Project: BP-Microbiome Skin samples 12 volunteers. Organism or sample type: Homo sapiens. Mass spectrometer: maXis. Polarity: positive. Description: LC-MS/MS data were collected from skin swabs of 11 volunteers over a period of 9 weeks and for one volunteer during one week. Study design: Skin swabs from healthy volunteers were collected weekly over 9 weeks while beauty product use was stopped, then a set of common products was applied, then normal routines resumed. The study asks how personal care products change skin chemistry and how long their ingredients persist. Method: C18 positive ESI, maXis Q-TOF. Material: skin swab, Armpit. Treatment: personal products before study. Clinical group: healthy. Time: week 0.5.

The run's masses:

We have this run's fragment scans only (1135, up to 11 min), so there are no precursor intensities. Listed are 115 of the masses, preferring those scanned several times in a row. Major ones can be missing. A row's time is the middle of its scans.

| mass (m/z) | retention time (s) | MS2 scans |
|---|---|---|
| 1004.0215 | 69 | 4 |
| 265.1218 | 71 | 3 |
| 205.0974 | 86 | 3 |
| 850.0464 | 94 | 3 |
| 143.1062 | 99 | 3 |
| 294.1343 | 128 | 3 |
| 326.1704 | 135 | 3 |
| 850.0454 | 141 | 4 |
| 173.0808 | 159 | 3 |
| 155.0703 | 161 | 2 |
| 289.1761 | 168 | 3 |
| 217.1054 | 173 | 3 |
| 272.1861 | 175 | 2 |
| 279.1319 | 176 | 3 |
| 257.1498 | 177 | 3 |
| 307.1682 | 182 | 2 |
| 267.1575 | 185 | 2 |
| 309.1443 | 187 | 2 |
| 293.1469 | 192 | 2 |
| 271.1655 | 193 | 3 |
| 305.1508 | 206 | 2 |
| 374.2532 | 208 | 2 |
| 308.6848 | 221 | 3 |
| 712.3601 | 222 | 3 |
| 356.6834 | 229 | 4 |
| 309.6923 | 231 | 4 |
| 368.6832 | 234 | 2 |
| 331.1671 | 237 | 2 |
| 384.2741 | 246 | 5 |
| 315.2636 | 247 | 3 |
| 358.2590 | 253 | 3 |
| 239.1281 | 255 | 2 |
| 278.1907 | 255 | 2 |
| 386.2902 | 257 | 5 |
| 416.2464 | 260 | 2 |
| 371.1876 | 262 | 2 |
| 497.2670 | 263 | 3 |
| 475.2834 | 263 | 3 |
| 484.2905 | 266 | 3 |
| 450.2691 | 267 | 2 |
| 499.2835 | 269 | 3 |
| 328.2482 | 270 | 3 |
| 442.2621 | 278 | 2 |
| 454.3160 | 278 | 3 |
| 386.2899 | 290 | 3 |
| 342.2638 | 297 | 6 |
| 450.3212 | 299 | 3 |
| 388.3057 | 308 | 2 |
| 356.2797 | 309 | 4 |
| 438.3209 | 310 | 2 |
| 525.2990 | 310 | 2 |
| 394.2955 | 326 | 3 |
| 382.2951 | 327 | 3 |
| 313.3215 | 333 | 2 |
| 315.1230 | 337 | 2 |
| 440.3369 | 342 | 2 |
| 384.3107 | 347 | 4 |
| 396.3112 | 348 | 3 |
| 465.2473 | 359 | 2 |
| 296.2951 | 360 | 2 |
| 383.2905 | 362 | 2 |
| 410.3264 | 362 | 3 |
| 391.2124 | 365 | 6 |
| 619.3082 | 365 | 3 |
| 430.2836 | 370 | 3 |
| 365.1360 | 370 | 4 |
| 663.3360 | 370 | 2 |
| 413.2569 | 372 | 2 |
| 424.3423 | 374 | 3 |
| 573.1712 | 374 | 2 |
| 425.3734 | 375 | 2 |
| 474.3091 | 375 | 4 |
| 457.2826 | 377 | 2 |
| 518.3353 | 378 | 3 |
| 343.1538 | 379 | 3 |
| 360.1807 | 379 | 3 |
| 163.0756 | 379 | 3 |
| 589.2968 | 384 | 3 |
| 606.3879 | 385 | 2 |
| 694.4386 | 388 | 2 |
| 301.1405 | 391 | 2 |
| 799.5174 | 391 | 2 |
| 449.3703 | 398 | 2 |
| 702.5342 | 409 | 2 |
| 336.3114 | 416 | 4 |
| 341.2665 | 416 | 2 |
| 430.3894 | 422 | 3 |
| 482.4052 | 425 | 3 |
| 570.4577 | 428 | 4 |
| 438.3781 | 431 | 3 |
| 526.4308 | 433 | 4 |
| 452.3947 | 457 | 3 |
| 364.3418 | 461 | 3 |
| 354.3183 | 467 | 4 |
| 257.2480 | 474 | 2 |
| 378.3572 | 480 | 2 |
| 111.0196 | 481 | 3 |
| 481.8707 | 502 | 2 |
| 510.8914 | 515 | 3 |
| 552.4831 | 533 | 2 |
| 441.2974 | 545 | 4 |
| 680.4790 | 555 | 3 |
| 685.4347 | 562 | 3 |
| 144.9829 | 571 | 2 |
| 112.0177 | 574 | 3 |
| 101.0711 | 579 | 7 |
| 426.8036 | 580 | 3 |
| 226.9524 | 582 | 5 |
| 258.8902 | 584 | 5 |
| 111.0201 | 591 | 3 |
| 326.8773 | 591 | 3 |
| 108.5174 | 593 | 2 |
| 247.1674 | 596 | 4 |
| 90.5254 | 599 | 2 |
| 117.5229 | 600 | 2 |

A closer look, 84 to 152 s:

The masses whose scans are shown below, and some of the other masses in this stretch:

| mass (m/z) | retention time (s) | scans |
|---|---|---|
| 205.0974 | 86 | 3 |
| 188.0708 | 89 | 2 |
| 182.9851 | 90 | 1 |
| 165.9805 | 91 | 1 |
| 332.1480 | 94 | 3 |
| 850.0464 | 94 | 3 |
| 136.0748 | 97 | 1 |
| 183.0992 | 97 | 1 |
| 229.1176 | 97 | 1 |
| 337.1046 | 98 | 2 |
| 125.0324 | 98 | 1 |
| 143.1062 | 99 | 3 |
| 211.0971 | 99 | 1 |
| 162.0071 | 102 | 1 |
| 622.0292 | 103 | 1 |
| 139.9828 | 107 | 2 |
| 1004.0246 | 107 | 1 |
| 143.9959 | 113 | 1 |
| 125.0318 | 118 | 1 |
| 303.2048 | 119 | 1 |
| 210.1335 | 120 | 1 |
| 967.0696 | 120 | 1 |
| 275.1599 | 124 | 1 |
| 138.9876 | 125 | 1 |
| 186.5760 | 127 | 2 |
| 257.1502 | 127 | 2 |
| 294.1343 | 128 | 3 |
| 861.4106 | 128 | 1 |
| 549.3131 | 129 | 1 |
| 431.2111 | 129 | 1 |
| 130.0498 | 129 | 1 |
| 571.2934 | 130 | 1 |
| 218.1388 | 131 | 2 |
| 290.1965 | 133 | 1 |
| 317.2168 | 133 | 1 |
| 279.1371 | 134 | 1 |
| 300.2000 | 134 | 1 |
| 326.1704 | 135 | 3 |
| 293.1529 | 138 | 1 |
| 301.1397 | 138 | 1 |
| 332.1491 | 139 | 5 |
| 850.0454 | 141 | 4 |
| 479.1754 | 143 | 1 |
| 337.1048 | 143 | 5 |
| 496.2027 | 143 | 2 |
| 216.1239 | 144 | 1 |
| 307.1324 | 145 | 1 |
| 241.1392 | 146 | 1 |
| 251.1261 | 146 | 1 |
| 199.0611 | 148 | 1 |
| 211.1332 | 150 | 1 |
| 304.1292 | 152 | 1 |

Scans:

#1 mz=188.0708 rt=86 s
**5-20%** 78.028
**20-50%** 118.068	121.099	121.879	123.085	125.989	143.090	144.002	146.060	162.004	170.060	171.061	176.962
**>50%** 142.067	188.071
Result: Ion formula C11H10NO2+; adduct and structure open. Some main peaks are unassigned, so the spectrum may be mixed.

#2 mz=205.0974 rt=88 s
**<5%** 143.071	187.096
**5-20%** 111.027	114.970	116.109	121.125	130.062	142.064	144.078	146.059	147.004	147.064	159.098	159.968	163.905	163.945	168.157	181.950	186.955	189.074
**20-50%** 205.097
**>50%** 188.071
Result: Likely formula C11H12N2O2 ([M+H]+, ion C11H13N2O2+). Estimated probability 0.83.
Peaks:
142.064: C10H8N+ (loss of CH5NO2)
146.059: C9H8NO+ (loss of C2H5NO)
188.071: C11H10NO2+ (loss of NH3)
205.097: C11H13N2O2+ (precursor)
Structure candidates for C11H12N2O2 [M+H]+, most likely first:
2-(1H-indol-3-ylmethylamino)acetic acid, O=C(O)CNCc1c[nH]c2ccccc12: 8%
Tryptophan, NC(Cc1c[nH]c2ccccc12)C(=O)O: 8%
other: 84%

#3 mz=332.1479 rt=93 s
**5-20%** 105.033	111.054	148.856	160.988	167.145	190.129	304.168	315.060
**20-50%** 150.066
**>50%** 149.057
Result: Best ion formula, uncertain: C18H22NO5+. This scan alone may not settle the call. Some main peaks are unassigned, so the spectrum may be mixed.

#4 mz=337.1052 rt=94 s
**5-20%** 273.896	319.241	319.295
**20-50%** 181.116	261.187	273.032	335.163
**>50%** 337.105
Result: Best ion formula, uncertain: C18H18NaO5+. Another ion of the same compound would help confirm this.

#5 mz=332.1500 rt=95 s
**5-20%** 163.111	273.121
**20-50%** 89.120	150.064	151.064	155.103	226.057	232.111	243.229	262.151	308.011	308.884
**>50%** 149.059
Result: Best ion formula, uncertain: C18H22NO5+. This scan alone may not settle the call. Some main peaks are unassigned, so the spectrum may be mixed.

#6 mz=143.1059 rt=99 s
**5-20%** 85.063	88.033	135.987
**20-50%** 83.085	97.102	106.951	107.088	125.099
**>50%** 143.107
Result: Ion formula C8H15O2+; adduct and structure open. This scan alone may not settle the call.

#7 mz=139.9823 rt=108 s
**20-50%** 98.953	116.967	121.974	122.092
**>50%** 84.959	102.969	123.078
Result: Likely inorganic or metal-containing ion. Estimated probability 0.80.

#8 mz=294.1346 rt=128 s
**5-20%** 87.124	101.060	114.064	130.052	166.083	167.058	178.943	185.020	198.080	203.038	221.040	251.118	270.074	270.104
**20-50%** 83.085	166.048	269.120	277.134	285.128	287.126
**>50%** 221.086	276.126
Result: Best ion formula, uncertain: C15H20NO5+. This scan alone may not settle the call. Some main peaks are unassigned, so the spectrum may be mixed.

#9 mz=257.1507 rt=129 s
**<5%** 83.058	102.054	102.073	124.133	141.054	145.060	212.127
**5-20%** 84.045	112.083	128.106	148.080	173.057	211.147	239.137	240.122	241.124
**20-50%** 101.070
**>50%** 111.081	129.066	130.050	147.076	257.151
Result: Likely formula C12H20N2O4 ([M+H]+, ion C12H21N2O4+). Estimated probability 0.72. Class: Carboxylic acids and derivatives.
Peaks:
84.045: C4H6NO+
101.070: C4H9N2O+
111.081: C7H11O+
128.106: C7H14NO+
129.066: C5H9N2O2+
130.050: C5H8NO3+
141.054: C7H9O3+
145.060: C5H9N2O3+
147.076: C5H11N2O3+
173.057: C6H9N2O4+ (loss of C6H12)
212.127: C11H18NO3+ (loss of CH3NO)
239.137: C12H19N2O3+ (loss of H2O)
240.122: C12H18NO4+ (loss of NH3)
257.151: C12H21N2O4+ (precursor)
Structure candidates for C12H20N2O4 [M+H]+, most likely first:
N(2)-[(2E)-3-methylhex-2-enoyl]-glutamine, CCCC(C)=CC(=O)NC(CCC(N)=O)C(=O)O: 17%
5-amino-2-(hept-2-enoylamino)-5-oxopentanoic acid, CCCCC=CC(=O)NC(CCC(N)=O)C(=O)O (in silico): 6%
other: 77%

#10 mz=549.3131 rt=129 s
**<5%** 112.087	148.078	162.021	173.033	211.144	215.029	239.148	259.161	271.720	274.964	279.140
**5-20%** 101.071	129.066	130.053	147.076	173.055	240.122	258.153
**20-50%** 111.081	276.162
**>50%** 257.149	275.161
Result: Ion formula C24H45N4O10+; adduct and structure open. Estimated probability 0.96. Class: Carboxylic acids and derivatives.
Peaks:
101.071: C4H9N2O+
111.081: C7H11O+
129.066: C5H9N2O2+
147.076: C5H11N2O3+
173.055: C6H9N2O4+
240.122: C12H18NO4+
257.149: C12H21N2O4+
275.161: C12H23N2O5+

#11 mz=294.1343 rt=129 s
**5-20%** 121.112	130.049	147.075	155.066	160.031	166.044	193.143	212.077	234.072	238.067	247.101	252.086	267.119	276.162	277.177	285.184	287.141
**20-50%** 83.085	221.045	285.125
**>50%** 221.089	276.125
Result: Best ion formula, uncertain: C15H20NO5+. Some main peaks are unassigned, so the spectrum may be mixed.

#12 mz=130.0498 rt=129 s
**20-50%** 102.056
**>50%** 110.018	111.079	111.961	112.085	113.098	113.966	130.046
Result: Best ion formula, uncertain: C5H8NO3+. May be an in-source fragment.

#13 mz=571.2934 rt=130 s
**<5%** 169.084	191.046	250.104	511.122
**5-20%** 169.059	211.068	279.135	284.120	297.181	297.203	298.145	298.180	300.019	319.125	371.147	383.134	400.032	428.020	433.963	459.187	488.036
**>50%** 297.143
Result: Ion formula C24H44N4NaO10+; adduct and structure open. Another ion of the same compound would help confirm this. Estimated probability 0.94.
Peaks:
169.059: C5H10N2NaO3+
169.084: C7H14NaO3+
383.134: C16H24NaO9+

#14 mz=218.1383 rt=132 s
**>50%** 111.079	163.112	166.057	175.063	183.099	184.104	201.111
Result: Best ion formula, uncertain: C10H20NO4+.

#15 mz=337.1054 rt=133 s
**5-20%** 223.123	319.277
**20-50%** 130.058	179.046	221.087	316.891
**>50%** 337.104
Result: Best ion formula, uncertain: C18H18NaO5+. Another ion of the same compound would help confirm this.

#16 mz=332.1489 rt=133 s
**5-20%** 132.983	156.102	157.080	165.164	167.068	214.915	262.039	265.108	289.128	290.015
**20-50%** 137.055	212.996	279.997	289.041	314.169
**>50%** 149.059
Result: Best ion formula, uncertain: C18H22NO5+. This scan alone may not settle the call. Some main peaks are unassigned, so the spectrum may be mixed.

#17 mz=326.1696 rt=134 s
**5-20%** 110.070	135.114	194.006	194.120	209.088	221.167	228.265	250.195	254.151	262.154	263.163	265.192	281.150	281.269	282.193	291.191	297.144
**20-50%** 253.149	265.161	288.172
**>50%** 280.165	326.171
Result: Best ion formula, uncertain: C15H24N3O5+. This scan alone may not settle the call.

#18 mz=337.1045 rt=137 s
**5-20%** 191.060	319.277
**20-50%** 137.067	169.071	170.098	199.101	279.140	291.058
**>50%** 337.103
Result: Best ion formula, uncertain: C18H18NaO5+. Another ion of the same compound would help confirm this. Some main peaks are unassigned, so the spectrum may be mixed.

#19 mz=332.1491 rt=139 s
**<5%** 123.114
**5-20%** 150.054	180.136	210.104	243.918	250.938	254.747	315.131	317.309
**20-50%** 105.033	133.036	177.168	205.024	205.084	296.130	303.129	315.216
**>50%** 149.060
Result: Best ion formula, uncertain: C18H22NO5+. Estimated probability 0.70.
Peaks:
105.033: C7H5O+
149.060: C9H9O2+
150.054: C8H8NO2+
205.084: C12H13O3+
296.130: C18H18NO3+ (loss of 2 H2O)

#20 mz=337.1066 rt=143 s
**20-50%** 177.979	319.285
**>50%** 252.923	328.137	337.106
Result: Best ion formula, uncertain: C18H18NaO5+. Another ion of the same compound would help confirm this. Some main peaks are unassigned, so the spectrum may be mixed.

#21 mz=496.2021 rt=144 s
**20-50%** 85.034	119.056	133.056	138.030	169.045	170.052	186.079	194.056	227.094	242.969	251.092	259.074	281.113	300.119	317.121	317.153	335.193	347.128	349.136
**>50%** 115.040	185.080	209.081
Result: Best ion formula, uncertain: C20H34NO13+.

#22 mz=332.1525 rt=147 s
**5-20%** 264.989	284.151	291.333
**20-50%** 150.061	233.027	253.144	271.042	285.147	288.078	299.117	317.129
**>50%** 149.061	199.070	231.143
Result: Best ion formula, uncertain: C18H22NO5+. This scan alone may not settle the call. Some main peaks are unassigned, so the spectrum may be mixed.

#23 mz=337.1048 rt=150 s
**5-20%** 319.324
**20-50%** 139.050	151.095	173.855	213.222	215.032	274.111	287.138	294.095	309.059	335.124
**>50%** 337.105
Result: Best ion formula, uncertain: C18H18NaO5+. Another ion of the same compound would help confirm this. Some main peaks are unassigned, so the spectrum may be mixed.

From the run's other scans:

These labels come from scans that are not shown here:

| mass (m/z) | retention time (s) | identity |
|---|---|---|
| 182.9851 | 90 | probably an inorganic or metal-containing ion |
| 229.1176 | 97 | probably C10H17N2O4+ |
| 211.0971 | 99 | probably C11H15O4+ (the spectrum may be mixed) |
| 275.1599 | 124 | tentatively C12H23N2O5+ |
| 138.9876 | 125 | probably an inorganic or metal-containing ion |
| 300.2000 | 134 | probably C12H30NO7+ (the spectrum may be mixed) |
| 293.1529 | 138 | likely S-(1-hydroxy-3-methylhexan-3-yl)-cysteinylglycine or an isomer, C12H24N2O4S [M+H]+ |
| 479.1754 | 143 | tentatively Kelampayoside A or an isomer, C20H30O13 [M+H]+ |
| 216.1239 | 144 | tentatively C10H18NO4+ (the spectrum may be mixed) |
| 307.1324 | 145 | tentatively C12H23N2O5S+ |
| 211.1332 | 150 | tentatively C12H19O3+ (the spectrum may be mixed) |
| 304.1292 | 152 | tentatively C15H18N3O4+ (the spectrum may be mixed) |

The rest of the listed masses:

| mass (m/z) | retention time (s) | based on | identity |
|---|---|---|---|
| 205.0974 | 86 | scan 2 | probably C11H12N2O2 [M+H]+ |
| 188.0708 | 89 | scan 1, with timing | probably [M+H-NH3]+ of the molecule that gives 205.0974 (C11H12N2O2) |
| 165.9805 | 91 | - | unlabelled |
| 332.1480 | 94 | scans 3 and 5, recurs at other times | tentatively C18H22NO5+ (the spectrum may be mixed) (perhaps background, or a peak's tail) |
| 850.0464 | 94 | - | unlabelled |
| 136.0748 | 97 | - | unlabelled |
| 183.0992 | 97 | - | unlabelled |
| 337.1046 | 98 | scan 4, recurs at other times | tentatively C18H18NaO5+ (perhaps background, or a peak's tail) |
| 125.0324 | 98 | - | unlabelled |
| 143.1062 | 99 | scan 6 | probably C8H15O2+ |
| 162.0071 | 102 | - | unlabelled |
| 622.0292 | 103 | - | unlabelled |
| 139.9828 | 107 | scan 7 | probably an inorganic or metal-containing ion |
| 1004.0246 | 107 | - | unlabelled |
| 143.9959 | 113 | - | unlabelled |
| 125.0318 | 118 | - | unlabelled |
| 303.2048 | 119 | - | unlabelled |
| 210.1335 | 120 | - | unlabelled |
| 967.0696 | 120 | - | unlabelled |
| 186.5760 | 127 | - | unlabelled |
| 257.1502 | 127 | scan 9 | probably C12H20N2O4 [M+H]+ |
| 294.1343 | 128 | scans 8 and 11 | tentatively C15H20NO5+ (the spectrum may be mixed) |
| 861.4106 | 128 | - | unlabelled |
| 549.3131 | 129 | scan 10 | C24H45N4O10+ |
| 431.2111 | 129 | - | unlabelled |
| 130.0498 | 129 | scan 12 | tentatively C5H8NO3+ |
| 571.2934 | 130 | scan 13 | probably C24H44N4NaO10+ |
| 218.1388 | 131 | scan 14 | tentatively C10H20NO4+ |
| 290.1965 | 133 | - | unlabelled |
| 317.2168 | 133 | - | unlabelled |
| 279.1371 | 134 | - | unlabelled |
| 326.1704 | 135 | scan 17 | tentatively C15H24N3O5+ |
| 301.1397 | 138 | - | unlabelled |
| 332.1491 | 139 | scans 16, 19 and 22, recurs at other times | tentatively C18H22NO5+ (the spectrum may be mixed) (perhaps background, or a peak's tail) |
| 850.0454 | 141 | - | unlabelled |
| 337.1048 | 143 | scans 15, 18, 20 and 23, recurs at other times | tentatively C18H18NaO5+ (perhaps background, or a peak's tail) |
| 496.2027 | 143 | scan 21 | tentatively C20H34NO13+ |
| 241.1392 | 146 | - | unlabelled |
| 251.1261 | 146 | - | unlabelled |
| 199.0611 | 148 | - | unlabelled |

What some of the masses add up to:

- At 86 s, 2 masses probably come from one molecule, C11H12N2O2: 205.0974 [M+H]+ and 188.0708 [M+H-NH3]+.